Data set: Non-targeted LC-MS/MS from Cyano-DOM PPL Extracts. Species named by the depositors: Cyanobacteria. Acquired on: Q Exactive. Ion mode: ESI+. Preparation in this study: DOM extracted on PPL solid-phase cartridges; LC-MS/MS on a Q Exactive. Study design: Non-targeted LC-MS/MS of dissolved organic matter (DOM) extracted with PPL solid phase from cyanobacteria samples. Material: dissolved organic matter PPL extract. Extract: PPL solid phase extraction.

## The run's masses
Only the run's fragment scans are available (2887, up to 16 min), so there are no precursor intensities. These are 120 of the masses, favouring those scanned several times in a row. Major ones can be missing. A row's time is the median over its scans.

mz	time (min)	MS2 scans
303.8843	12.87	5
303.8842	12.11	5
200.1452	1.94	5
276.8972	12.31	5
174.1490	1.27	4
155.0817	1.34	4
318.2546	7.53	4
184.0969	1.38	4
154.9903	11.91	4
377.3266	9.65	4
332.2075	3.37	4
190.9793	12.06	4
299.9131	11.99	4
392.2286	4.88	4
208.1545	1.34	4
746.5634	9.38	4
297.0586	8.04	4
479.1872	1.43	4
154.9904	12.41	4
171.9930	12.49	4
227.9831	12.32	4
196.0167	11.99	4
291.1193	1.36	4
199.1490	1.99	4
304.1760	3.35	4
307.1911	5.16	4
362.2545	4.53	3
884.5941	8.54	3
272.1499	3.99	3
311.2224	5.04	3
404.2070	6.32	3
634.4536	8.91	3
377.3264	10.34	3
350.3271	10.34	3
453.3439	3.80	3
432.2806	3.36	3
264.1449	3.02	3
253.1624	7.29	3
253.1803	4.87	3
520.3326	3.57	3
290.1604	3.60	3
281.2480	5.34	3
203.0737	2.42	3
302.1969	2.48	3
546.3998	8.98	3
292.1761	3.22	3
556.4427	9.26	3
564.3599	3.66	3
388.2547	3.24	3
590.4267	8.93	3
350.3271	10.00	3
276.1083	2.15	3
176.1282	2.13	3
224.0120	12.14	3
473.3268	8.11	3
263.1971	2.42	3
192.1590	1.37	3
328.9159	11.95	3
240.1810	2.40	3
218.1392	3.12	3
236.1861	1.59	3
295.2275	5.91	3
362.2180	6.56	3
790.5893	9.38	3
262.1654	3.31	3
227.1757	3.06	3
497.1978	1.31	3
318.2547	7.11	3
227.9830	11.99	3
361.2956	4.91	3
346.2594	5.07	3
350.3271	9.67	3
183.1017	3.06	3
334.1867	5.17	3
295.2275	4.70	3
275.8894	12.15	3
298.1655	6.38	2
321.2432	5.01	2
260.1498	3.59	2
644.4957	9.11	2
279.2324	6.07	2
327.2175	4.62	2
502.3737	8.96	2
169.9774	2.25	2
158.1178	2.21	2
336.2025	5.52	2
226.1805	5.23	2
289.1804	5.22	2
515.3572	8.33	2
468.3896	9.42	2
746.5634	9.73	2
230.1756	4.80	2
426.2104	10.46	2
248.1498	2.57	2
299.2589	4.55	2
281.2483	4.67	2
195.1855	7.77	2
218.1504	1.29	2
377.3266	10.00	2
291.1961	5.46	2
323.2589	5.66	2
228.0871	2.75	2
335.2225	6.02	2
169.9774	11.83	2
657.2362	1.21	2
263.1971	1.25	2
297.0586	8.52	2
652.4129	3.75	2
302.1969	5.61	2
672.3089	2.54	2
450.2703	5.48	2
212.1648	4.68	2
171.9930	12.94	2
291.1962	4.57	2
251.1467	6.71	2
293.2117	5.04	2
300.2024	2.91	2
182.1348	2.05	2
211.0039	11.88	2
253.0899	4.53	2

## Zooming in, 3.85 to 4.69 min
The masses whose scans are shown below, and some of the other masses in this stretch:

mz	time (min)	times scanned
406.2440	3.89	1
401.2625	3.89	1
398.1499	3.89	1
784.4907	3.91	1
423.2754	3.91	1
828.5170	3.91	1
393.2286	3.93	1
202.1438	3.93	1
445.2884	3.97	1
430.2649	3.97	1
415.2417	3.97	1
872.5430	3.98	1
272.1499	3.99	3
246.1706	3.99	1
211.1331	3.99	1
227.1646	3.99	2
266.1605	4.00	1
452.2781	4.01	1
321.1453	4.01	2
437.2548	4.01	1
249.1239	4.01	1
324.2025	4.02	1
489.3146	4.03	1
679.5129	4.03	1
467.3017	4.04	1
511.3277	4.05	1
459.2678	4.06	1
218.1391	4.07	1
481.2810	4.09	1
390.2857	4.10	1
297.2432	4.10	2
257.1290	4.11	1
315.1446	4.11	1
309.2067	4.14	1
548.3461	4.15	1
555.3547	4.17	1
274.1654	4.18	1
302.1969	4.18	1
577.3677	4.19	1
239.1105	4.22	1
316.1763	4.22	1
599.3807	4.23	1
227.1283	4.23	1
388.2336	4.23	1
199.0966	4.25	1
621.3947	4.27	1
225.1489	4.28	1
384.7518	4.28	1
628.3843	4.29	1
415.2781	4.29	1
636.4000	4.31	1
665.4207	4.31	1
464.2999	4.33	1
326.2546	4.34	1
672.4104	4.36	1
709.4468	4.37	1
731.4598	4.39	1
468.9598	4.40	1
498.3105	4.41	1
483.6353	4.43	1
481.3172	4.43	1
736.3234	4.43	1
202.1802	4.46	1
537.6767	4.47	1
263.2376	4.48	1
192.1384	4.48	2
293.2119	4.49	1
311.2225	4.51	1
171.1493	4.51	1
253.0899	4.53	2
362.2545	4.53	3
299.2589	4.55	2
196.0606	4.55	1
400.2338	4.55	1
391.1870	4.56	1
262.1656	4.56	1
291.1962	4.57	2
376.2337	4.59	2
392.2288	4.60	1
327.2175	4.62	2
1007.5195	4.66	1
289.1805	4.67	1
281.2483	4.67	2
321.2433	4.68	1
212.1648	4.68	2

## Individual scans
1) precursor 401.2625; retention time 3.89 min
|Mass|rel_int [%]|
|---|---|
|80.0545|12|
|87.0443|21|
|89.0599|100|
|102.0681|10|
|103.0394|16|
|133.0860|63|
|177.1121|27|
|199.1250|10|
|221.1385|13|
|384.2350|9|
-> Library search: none. No formula scored well. Low-mass fragments fit 133.0860 C6H13O3+, 103.0394 C4H7O3+, 89.0599 C4H9O2+, 87.0443 C4H7O2+.

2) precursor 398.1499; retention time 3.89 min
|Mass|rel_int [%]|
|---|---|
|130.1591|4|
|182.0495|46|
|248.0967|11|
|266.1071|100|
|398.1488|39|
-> Likely 2-Methylthioribosyl-trans-zeatin, CSc1nc(NCC=C(C)CO)c2ncn(C3OC(CO)C(O)C3O)c2n1 (C16H23N5O5S, [M+H]+). (p = 0.71).
Candidates for C16H23N5O5S [M+H]+, with the chance of each:
  2-Methylthioribosyl-trans-zeatin, CSc1nc(NCC=C(C)CO)c2ncn(C3OC(CO)C(O)C3O)c2n1 0.71
  something else 0.29
Peaks:
  130.1591 = C8H20N+
  182.0495 = C6H8N5S+
  248.0967 = C11H14N5S+
  266.1071 = C11H16N5OS+
  398.1488 = C16H24N5O5S+ precursor

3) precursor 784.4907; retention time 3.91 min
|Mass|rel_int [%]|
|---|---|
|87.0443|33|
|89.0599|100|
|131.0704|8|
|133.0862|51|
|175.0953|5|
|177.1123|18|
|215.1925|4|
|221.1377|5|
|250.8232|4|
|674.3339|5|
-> Likely HO-PEG17-OH, OCCOCCOCCOCCOCCOCCOCCOCCOCCOCCOCCOCCOCCOCCOCCOCCOCCO (C34H70O18, [M+NH4]+). (p = 0.87). Likely class: Organooxygen compounds.
Candidates for C34H70O18 [M+NH4]+, with the chance of each:
  HO-PEG17-OH, OCCOCCOCCOCCOCCOCCOCCOCCOCCOCCOCCOCCOCCOCCOCCOCCOCCO 0.87
  something else 0.13
Peaks:
  87.0443 = C4H7O2+
  89.0599 = C4H9O2+
  131.0704 = C6H11O3+
  133.0862 = C6H13O3+
  177.1123 = C8H17O4+
  221.1377 = C10H21O5+

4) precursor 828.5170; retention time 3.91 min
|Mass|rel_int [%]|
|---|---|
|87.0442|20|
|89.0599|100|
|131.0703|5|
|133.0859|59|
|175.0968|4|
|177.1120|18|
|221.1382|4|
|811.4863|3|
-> Likely OCCOCCOCCOCCOCCOCCOCCOCCOCCOCCOCCOCCOCCOCCOCCOCCOCCOCCO (C36H74O19, [M+NH4]+). (p = 0.70). Likely class: Organooxygen compounds.
Candidates for C36H74O19 [M+NH4]+, with the chance of each:
  OCCOCCOCCOCCOCCOCCOCCOCCOCCOCCOCCOCCOCCOCCOCCOCCOCCOCCO 0.70
  something else 0.30
Peaks:
  87.0442 = C4H7O2+
  89.0599 = C4H9O2+
  131.0703 = C6H11O3+
  133.0859 = C6H13O3+
  175.0968 = C8H15O4+
  177.1120 = C8H17O4+

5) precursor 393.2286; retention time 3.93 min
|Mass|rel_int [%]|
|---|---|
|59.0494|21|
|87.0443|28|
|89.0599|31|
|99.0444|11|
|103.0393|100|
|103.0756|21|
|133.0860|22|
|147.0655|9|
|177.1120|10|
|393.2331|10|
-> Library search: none. Formula candidates: C22H33O6+ 0.64. If C22H33O6+: assigned ions: 147.0655 C6H11O4+, 103.0756 C5H11O2+, 103.0393 C4H7O3+, 99.0444 C5H7O2+, 87.0443 C4H7O2+, 59.0494 C3H7O+.

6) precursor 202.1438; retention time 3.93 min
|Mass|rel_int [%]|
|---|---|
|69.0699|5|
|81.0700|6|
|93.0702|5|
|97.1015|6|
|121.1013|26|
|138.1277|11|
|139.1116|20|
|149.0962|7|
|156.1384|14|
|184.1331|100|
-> [M+H]+ of C10H19NO3; best candidate, uncertain: 10-amino-10-oxodecanoic acid, NC(=O)CCCCCCCCC(=O)O. (p = 0.62). Likely class: Fatty Acyls.
Candidates for C10H19NO3 [M+H]+, with the chance of each:
  10-amino-10-oxodecanoic acid, NC(=O)CCCCCCCCC(=O)O 0.62
  8-amino-3,6-dimethyl-8-oxooctanoic acid, CC(CCC(C)CC(=O)O)CC(N)=O 0.08
  something else 0.30
Peaks:
  69.0699 = C5H9+
  81.0700 = C6H9+
  93.0702 = C7H9+
  97.1015 = C7H13+
  121.1013 = C9H13+
  138.1277 = C9H16N+ (loss of CH2O2 + H2O)
  139.1116 = C9H15O+ (loss of CH5NO2)
  149.0962 = C10H13O+ (loss of 2 H2O + NH3)
  156.1384 = C9H18NO+ (loss of CH2O2)
  184.1331 = C10H18NO2+ (loss of H2O)

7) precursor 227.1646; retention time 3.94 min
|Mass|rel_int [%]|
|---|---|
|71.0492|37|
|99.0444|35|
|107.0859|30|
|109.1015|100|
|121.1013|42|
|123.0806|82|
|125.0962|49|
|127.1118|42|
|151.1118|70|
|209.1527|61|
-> Ion C13H23O3+, likely [M+H]+ of C13H22O3; structure open. (p = 0.86).
Candidates for C13H22O3 [M+H]+, with the chance of each:
  6,6-dimethyl-2,5,10-undecanetrione, CC(=O)CCCC(C)(C)C(=O)CCC(C)=O 0.19
  something else 0.81
Peaks:
  71.0492 = C4H7O+
  99.0444 = C5H7O2+
  107.0859 = C8H11+
  109.1015 = C8H13+
  121.1013 = C9H13+
  123.0806 = C8H11O+
  125.0962 = C8H13O+
  127.1118 = C8H15O+
  151.1118 = C10H15O+ (loss of C3H8O2)
  209.1527 = C13H21O2+ (loss of H2O)

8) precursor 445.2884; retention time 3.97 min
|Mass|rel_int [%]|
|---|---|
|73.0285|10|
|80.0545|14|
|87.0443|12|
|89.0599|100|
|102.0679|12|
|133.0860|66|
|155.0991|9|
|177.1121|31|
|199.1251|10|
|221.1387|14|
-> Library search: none. No formula scored well. Low-mass fragments fit 133.0860 C6H13O3+, 89.0599 C4H9O2+, 87.0443 C4H7O2+, 73.0285 C3H5O2+.

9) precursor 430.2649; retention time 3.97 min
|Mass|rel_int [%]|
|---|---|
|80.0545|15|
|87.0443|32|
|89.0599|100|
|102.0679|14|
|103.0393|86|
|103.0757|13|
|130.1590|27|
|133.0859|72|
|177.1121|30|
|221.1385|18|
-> Ion formula probably C18H40NO10+. (p = 0.86).
Peaks:
  87.0443 = C4H7O2+
  89.0599 = C4H9O2+
  103.0393 = C4H7O3+
  103.0757 = C5H11O2+
  133.0859 = C6H13O3+
  177.1121 = C8H17O4+
  221.1385 = C10H21O5+

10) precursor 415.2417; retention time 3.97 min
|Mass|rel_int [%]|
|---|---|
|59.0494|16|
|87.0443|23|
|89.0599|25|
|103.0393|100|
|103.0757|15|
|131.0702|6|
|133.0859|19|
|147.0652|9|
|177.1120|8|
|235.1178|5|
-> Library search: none. No formula scored well. Low-mass fragments fit 133.0859 C6H13O3+, 103.0757 C5H11O2+, 103.0393 C4H7O3+, 89.0599 C4H9O2+, 87.0443 C4H7O2+, 59.0494 C3H7O+.

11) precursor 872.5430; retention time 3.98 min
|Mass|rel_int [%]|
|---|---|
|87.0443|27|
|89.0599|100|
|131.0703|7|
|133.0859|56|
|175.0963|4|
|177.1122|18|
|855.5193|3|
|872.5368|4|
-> Likely OCCOCCOCCOCCOCCOCCOCCOCCOCCOCCOCCOCCOCCOCCOCCOCCOCCOCCOCCO (C38H78O20, [M+NH4]+). (p = 0.73). Likely class: Organooxygen compounds.
Candidates for C38H78O20 [M+NH4]+, with the chance of each:
  OCCOCCOCCOCCOCCOCCOCCOCCOCCOCCOCCOCCOCCOCCOCCOCCOCCOCCOCCO 0.73
  something else 0.27
Peaks:
  87.0443 = C4H7O2+
  89.0599 = C4H9O2+
  131.0703 = C6H11O3+
  133.0859 = C6H13O3+
  177.1122 = C8H17O4+
  872.5368 = C38H82NO20+ precursor

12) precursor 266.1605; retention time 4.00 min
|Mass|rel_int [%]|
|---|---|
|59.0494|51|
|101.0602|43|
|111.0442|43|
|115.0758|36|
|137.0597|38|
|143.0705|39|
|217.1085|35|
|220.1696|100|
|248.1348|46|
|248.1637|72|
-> Ion formula C11H24NO6+; adduct and structure open. This scan alone may not settle the call. (p = 0.90).
Peaks:
  59.0494 = C3H7O+
  101.0602 = C5H9O2+
  111.0442 = C6H7O2+
  115.0758 = C6H11O2+
  137.0597 = C8H9O2+
  143.0705 = C7H11O3+

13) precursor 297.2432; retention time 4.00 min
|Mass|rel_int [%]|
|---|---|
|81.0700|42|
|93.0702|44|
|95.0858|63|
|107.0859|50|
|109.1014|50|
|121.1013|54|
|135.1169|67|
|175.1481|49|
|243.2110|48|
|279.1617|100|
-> Ion formula C18H33O3+; adduct and structure open. (p = 0.99).
Peaks:
  81.0700 = C6H9+
  93.0702 = C7H9+
  95.0858 = C7H11+
  107.0859 = C8H11+
  109.1014 = C8H13+
  121.1013 = C9H13+
  135.1169 = C10H15+
  243.2110 = C18H27+ (loss of 3 H2O)

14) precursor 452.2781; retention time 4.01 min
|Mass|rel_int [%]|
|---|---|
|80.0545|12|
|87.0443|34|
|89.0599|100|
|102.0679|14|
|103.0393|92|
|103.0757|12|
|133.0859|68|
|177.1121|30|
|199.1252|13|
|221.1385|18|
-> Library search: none. Formula candidates: C21H43NO7P+ 0.80. If right, neutral C21H42NO7P, [M+H]+. If C21H43NO7P+: assigned product ions: 177.1121 C8H17O4+, 133.0859 C6H13O3+, 103.0757 C5H11O2+, 103.0393 C4H7O3+, 89.0599 C4H9O2+, 87.0443 C4H7O2+.

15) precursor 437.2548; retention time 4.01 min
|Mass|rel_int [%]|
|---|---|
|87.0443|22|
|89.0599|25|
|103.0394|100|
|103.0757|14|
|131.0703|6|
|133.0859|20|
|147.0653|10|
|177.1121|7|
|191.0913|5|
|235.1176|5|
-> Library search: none. Formula candidates: C24H37O7+ 0.78. If right, neutral C24H36O7, [M+H]+. If C24H37O7+: fragments: 235.1176 C10H19O6+, 191.0913 C8H15O5+, 147.0653 C6H11O4+, 131.0703 C6H11O3+, 103.0757 C5H11O2+, 103.0394 C4H7O3+, 87.0443 C4H7O2+.

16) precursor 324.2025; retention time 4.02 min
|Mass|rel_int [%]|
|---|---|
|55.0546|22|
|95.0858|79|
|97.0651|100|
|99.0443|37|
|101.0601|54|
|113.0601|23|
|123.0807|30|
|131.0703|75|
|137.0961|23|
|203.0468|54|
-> Ion C14H30NO7+, likely [M+NH4]+ of C14H26O7; structure open. (p = 0.89).
Peaks:
  55.0546 = C4H7+
  95.0858 = C7H11+
  97.0651 = C6H9O+
  99.0443 = C5H7O2+
  101.0601 = C5H9O2+
  113.0601 = C6H9O2+
  123.0807 = C8H11O+
  131.0703 = C6H11O3+
  137.0961 = C9H13O+

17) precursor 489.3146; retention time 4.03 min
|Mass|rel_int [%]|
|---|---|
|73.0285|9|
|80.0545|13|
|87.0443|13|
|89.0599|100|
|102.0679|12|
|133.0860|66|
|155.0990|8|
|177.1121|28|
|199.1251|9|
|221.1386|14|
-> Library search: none. No formula scored well. Low-mass fragments fit 133.0860 C6H13O3+, 89.0599 C4H9O2+, 87.0443 C4H7O2+, 73.0285 C3H5O2+.

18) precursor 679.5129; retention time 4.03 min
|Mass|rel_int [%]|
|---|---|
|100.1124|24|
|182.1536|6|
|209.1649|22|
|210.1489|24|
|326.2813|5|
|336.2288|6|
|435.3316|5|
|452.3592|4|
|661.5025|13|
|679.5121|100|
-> [M+H]+ of C36H66N6O6; a weak lead is O=C1CCCCC(=O)NCCCCCCNC(=O)CCCCC(=O)NCCCCCCNC(=O)CCCCC(=O)NCCCCCCN1 or something close to it. (p = 0.51). Likely class: Lactams.
Candidates for C36H66N6O6 [M+H]+, with the chance of each:
  O=C1CCCCC(=O)NCCCCCCNC(=O)CCCCC(=O)NCCCCCCNC(=O)CCCCC(=O)NCCCCCCN1 0.35
  something else 0.65
Peaks:
  100.1124 = C6H14N+
  182.1536 = C11H20NO+
  209.1649 = C12H21N2O+
  210.1489 = C12H20NO2+
  326.2813 = C18H36N3O2+
  336.2288 = C18H30N3O3+
  435.3316 = C24H43N4O3+
  452.3592 = C24H46N5O3+
  661.5025 = C36H65N6O5+ (loss of H2O)
  679.5121 = C36H67N6O6+ precursor

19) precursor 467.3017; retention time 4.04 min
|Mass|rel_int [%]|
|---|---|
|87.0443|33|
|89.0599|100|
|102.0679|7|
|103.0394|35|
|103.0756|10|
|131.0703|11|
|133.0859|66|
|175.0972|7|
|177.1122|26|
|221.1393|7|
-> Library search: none. Formula candidates: C26H43O7+ 0.85. If C26H43O7+: assigned ions: 175.0972 C8H15O4+, 131.0703 C6H11O3+, 103.0756 C5H11O2+, 103.0394 C4H7O3+, 87.0443 C4H7O2+.

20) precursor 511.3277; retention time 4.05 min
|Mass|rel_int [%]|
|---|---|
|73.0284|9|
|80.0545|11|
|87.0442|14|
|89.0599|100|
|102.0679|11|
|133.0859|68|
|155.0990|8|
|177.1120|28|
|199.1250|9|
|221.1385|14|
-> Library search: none. No formula scored well. Low-mass fragments fit 89.0599 C4H9O2+, 87.0442 C4H7O2+, 73.0284 C3H5O2+.

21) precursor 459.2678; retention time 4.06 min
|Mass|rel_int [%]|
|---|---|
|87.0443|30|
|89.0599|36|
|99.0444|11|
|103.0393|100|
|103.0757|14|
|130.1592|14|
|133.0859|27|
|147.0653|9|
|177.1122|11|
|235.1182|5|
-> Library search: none. Formula candidates: C20H40N2NaO8+ 0.15. Low-mass fragments fit 133.0859 C6H13O3+, 130.1592 C8H20N+, 103.0757 C5H11O2+, 103.0393 C4H7O3+, 99.0444 C5H7O2+, 89.0599 C4H9O2+, 87.0443 C4H7O2+.

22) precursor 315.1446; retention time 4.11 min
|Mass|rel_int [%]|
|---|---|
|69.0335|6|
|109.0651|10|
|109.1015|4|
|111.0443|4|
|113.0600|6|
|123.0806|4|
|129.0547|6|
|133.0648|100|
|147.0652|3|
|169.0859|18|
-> Ion formula probably C15H23O7+. Another ion of the same compound would help confirm this. (p = 0.88).
Peaks:
  69.0335 = C4H5O+
  109.0651 = C7H9O+
  111.0443 = C6H7O2+
  113.0600 = C6H9O2+
  129.0547 = C6H9O3+
  133.0648 = C9H9O+
  169.0859 = C9H13O3+

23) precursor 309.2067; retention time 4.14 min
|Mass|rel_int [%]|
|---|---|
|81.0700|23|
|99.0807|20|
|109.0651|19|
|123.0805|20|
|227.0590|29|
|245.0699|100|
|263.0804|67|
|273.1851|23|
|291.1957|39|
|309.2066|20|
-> Ion formula C18H29O4+; adduct and structure open. (p = 0.99).
Peaks:
  81.0700 = C6H9+
  99.0807 = C6H11O+
  109.0651 = C7H9O+
  123.0805 = C8H11O+
  273.1851 = C18H25O2+ (loss of 2 H2O)
  291.1957 = C18H27O3+ (loss of H2O)
  309.2066 = C18H29O4+ precursor

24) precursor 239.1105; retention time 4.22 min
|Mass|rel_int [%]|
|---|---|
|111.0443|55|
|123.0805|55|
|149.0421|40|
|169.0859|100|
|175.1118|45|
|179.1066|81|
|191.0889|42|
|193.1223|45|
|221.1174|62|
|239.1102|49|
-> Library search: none. No formula scored well. Low-mass fragments fit 123.0805 C8H11O+, 111.0443 C6H7O2+.

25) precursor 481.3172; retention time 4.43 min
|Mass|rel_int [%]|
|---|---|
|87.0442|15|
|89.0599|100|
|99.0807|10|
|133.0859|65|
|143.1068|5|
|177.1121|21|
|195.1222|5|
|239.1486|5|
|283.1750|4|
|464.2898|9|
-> Formula only (level 4): ion C27H45O7+; adduct uncertain.
Peaks:
  87.0442 = C4H7O2+
  99.0807 = C6H11O+
  143.1068 = C8H15O2+
  195.1222 = C8H19O5+
  239.1486 = C10H23O6+
  283.1750 = C12H27O7+

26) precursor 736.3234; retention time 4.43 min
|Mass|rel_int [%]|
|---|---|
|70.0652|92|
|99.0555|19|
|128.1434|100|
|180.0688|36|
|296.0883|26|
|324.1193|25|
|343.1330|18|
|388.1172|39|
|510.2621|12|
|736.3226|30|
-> Ion C34H50N5O11S+, likely [M+H]+ of C34H49N5O11S; structure open. (p = 0.96).
Candidates for C34H49N5O11S [M+H]+, with the chance of each:
  CCCCCCCC(N)C(O)C(=O)NC(Cc1ccc(O)cc1)C(=O)N(C)C(CC[S+](C)[O-])C(=O)NC(Cc1ccc(O)c([N+](=O)[O-])c1)C(=O)O (in silico) 0.14
  something else 0.86
Peaks:
  70.0652 = C4H8N+
  99.0555 = C4H7N2O+
  128.1434 = C8H18N+
  180.0688 = C6H14NO3S+
  296.0883 = C12H14N3O6+
  324.1193 = C14H18N3O6+
  736.3226 = C34H50N5O11S+ precursor

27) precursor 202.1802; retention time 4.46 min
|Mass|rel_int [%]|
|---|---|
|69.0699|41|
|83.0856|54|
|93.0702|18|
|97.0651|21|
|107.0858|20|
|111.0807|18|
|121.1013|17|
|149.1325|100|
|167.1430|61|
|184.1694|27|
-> Ion formula C11H24NO2+; adduct and structure open. (p = 1.00).
Peaks:
  69.0699 = C5H9+
  83.0856 = C6H11+
  93.0702 = C7H9+
  97.0651 = C6H9O+
  107.0858 = C8H11+
  111.0807 = C7H11O+
  121.1013 = C9H13+
  149.1325 = C11H17+ (loss of 2 H2O + NH3)
  167.1430 = C11H19O+ (loss of H2O + NH3)
  184.1694 = C11H22NO+ (loss of H2O)

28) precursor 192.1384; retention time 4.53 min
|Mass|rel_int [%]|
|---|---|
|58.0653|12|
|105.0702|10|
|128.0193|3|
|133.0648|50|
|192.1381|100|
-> Ion formula C12H18NO+; adduct and structure open. (p = 0.91).
Peaks:
  58.0653 = C3H8N+
  105.0702 = C8H9+ (loss of C4H9NO)
  133.0648 = C9H9O+ (loss of C3H9N)
  192.1381 = C12H18NO+ precursor

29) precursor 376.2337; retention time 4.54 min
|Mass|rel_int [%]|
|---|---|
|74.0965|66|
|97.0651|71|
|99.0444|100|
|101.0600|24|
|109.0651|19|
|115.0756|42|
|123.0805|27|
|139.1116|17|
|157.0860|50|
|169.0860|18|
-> Ion formula C18H34NO7+; adduct and structure open. (p = 0.98).
Peaks:
  97.0651 = C6H9O+
  99.0444 = C5H7O2+
  101.0600 = C5H9O2+
  109.0651 = C7H9O+
  115.0756 = C6H11O2+
  123.0805 = C8H11O+
  139.1116 = C9H15O+
  157.0860 = C8H13O3+
  169.0860 = C9H13O3+

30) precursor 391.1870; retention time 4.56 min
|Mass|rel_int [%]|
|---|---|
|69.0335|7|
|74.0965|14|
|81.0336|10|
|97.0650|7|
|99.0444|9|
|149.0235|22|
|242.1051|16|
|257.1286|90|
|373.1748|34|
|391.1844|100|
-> Ion C20H27N2O6+, likely [M+H]+ of C20H26N2O6; structure open. (p = 0.88).
Peaks:
  69.0335 = C4H5O+
  74.0965 = C4H12N+
  81.0336 = C5H5O+
  97.0650 = C6H9O+
  99.0444 = C5H7O2+
  149.0235 = C8H5O3+
  242.1051 = C14H14N2O2+•
  257.1286 = C15H17N2O2+
  373.1748 = C20H25N2O5+ (loss of H2O)
  391.1844 = C20H27N2O6+ precursor

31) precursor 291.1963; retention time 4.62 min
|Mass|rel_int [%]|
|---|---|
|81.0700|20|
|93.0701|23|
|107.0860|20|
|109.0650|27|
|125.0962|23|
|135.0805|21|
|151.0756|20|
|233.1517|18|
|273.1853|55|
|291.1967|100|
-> Ion formula C18H27O3+; adduct and structure open. (p = 1.00).
Peaks:
  81.0700 = C6H9+
  93.0701 = C7H9+
  107.0860 = C8H11+
  109.0650 = C7H9O+
  125.0962 = C8H13O+
  135.0805 = C9H11O+
  151.0756 = C9H11O2+
  273.1853 = C18H25O2+ (loss of H2O)
  291.1967 = C18H27O3+ precursor

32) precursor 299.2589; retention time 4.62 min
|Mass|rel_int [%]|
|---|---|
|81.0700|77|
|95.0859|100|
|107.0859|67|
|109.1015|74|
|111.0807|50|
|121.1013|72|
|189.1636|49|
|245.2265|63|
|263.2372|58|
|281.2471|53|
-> Ion formula C18H35O3+; adduct and structure open. (p = 0.99).
Peaks:
  81.0700 = C6H9+
  95.0859 = C7H11+
  107.0859 = C8H11+
  109.1015 = C8H13+
  111.0807 = C7H11O+
  121.1013 = C9H13+
  245.2265 = C18H29+ (loss of 3 H2O)
  263.2372 = C18H31O+ (loss of 2 H2O)
  281.2471 = C18H33O2+ (loss of H2O)

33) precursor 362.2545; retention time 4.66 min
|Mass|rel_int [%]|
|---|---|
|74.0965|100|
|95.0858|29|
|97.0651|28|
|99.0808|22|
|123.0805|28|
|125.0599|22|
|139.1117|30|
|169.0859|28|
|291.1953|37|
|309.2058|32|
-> Ion formula C18H36NO6+; adduct and structure open. (p = 1.00).
Peaks:
  95.0858 = C7H11+
  97.0651 = C6H9O+
  99.0808 = C6H11O+
  123.0805 = C8H11O+
  125.0599 = C7H9O2+
  139.1117 = C9H15O+
  169.0859 = C9H13O3+
  291.1953 = C18H27O3+
  309.2058 = C18H29O4+ (loss of 2 H2O + NH3)

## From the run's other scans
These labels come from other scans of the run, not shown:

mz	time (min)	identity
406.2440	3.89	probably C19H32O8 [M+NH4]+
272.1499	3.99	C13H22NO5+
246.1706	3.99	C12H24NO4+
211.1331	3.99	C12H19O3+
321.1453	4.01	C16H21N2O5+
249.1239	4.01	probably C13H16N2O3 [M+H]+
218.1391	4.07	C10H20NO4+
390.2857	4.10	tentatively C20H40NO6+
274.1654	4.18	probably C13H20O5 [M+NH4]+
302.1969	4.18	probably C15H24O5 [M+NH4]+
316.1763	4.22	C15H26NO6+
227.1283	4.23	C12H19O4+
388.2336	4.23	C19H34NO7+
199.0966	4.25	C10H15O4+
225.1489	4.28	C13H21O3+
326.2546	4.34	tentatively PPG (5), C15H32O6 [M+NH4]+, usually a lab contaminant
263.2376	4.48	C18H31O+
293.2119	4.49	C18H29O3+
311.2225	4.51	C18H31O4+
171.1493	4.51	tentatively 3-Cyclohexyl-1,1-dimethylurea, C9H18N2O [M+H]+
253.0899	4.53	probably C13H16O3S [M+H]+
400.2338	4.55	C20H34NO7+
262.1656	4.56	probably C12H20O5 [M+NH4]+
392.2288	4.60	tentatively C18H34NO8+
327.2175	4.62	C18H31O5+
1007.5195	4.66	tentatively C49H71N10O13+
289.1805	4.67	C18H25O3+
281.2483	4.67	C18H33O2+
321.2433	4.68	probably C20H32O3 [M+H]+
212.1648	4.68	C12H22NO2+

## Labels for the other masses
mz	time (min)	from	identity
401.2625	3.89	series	probably an ethoxylated polymer, one of a series with steps of C2H4O
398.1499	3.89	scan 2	likely 2-Methylthioribosyl-trans-zeatin, C16H23N5O5S [M+H]+
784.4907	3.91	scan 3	likely HO-PEG17-OH, C34H70O18 [M+NH4]+, usually a lab contaminant
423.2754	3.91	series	probably an ethoxylated polymer, one of a series with steps of C2H4O
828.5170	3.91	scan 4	likely OCCOCCOCCOCCOCCOCCOCCOCCOCCOCCOCCOCCOCCOCCOCCOCCOCCOCCO, C36H74O19 [M+NH4]+, usually a lab contaminant
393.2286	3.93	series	probably an ethoxylated polymer, one of a series with steps of C2H4O
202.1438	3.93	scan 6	tentatively 10-amino-10-oxodecanoic acid, C10H19NO3 [M+H]+
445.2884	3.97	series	probably an ethoxylated polymer, one of a series with steps of C2H4O
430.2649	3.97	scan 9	tentatively C18H40NO10+, in a PEG-type series, so probably a contaminant
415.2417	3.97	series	probably an ethoxylated polymer, one of a series with steps of C2H4O
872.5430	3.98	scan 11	likely OCCOCCOCCOCCOCCOCCOCCOCCOCCOCCOCCOCCOCCOCCOCCOCCOCCOCCOCCO, C38H78O20 [M+NH4]+, usually a lab contaminant
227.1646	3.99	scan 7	probably C13H22O3 [M+H]+
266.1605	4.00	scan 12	probably C11H24NO6+
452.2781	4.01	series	probably an ethoxylated polymer, one of a series with steps of C2H4O
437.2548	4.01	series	probably an ethoxylated polymer, one of a series with steps of C2H4O
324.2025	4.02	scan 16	probably C14H26O7 [M+NH4]+
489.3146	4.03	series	probably an ethoxylated polymer, one of a series with steps of C2H4O
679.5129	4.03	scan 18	tentatively O=C1CCCCC(=O)NCCCCCCNC(=O)CCCCC(=O)NCCCCCCNC(=O)CCCCC(=O)NCCCCCCN1 or an isomer, C36H66N6O6 [M+H]+, usually a lab contaminant
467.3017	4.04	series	probably an ethoxylated polymer, one of a series with steps of C2H4O
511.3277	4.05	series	probably an ethoxylated polymer, one of a series with steps of C2H4O
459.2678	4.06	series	probably an ethoxylated polymer, one of a series with steps of C2H4O
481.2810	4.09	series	probably an ethoxylated polymer, one of a series with steps of C2H4O
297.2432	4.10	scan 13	C18H33O3+
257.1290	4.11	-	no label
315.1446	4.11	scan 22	tentatively C15H23O7+
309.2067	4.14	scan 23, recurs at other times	C18H29O4+ (perhaps background, or a peak's tail)
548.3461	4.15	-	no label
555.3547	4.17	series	probably an ethoxylated polymer, one of a series with steps of C2H4O
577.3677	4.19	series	probably an ethoxylated polymer, one of a series with steps of C2H4O
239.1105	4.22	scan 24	no label
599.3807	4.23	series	probably an ethoxylated polymer, one of a series with steps of C2H4O
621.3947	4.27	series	probably an ethoxylated polymer, one of a series with steps of C2H4O
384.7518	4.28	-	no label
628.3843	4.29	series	probably an ethoxylated polymer, one of a series with steps of C2H4O
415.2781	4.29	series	probably an ethoxylated polymer, one of a series with steps of C2H4O
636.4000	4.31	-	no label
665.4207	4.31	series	probably an ethoxylated polymer, one of a series with steps of C2H4O
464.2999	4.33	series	probably an ethoxylated polymer, one of a series with steps of C2H4O
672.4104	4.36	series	probably an ethoxylated polymer, one of a series with steps of C2H4O
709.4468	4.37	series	probably an ethoxylated polymer, one of a series with steps of C2H4O
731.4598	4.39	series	probably an ethoxylated polymer, one of a series with steps of C2H4O
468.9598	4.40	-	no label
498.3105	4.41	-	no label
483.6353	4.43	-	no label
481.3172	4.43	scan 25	C27H45O7+, in a PEG-type series, so probably a contaminant
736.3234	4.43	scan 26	probably C34H49N5O11S [M+H]+
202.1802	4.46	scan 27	C11H24NO2+
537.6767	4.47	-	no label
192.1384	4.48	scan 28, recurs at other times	C12H18NO+ (perhaps background, or a peak's tail)
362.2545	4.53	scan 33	C18H36NO6+
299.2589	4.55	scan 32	C18H35O3+
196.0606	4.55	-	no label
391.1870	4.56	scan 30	probably C20H26N2O6 [M+H]+
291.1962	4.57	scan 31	C18H27O3+
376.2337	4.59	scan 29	C18H34NO7+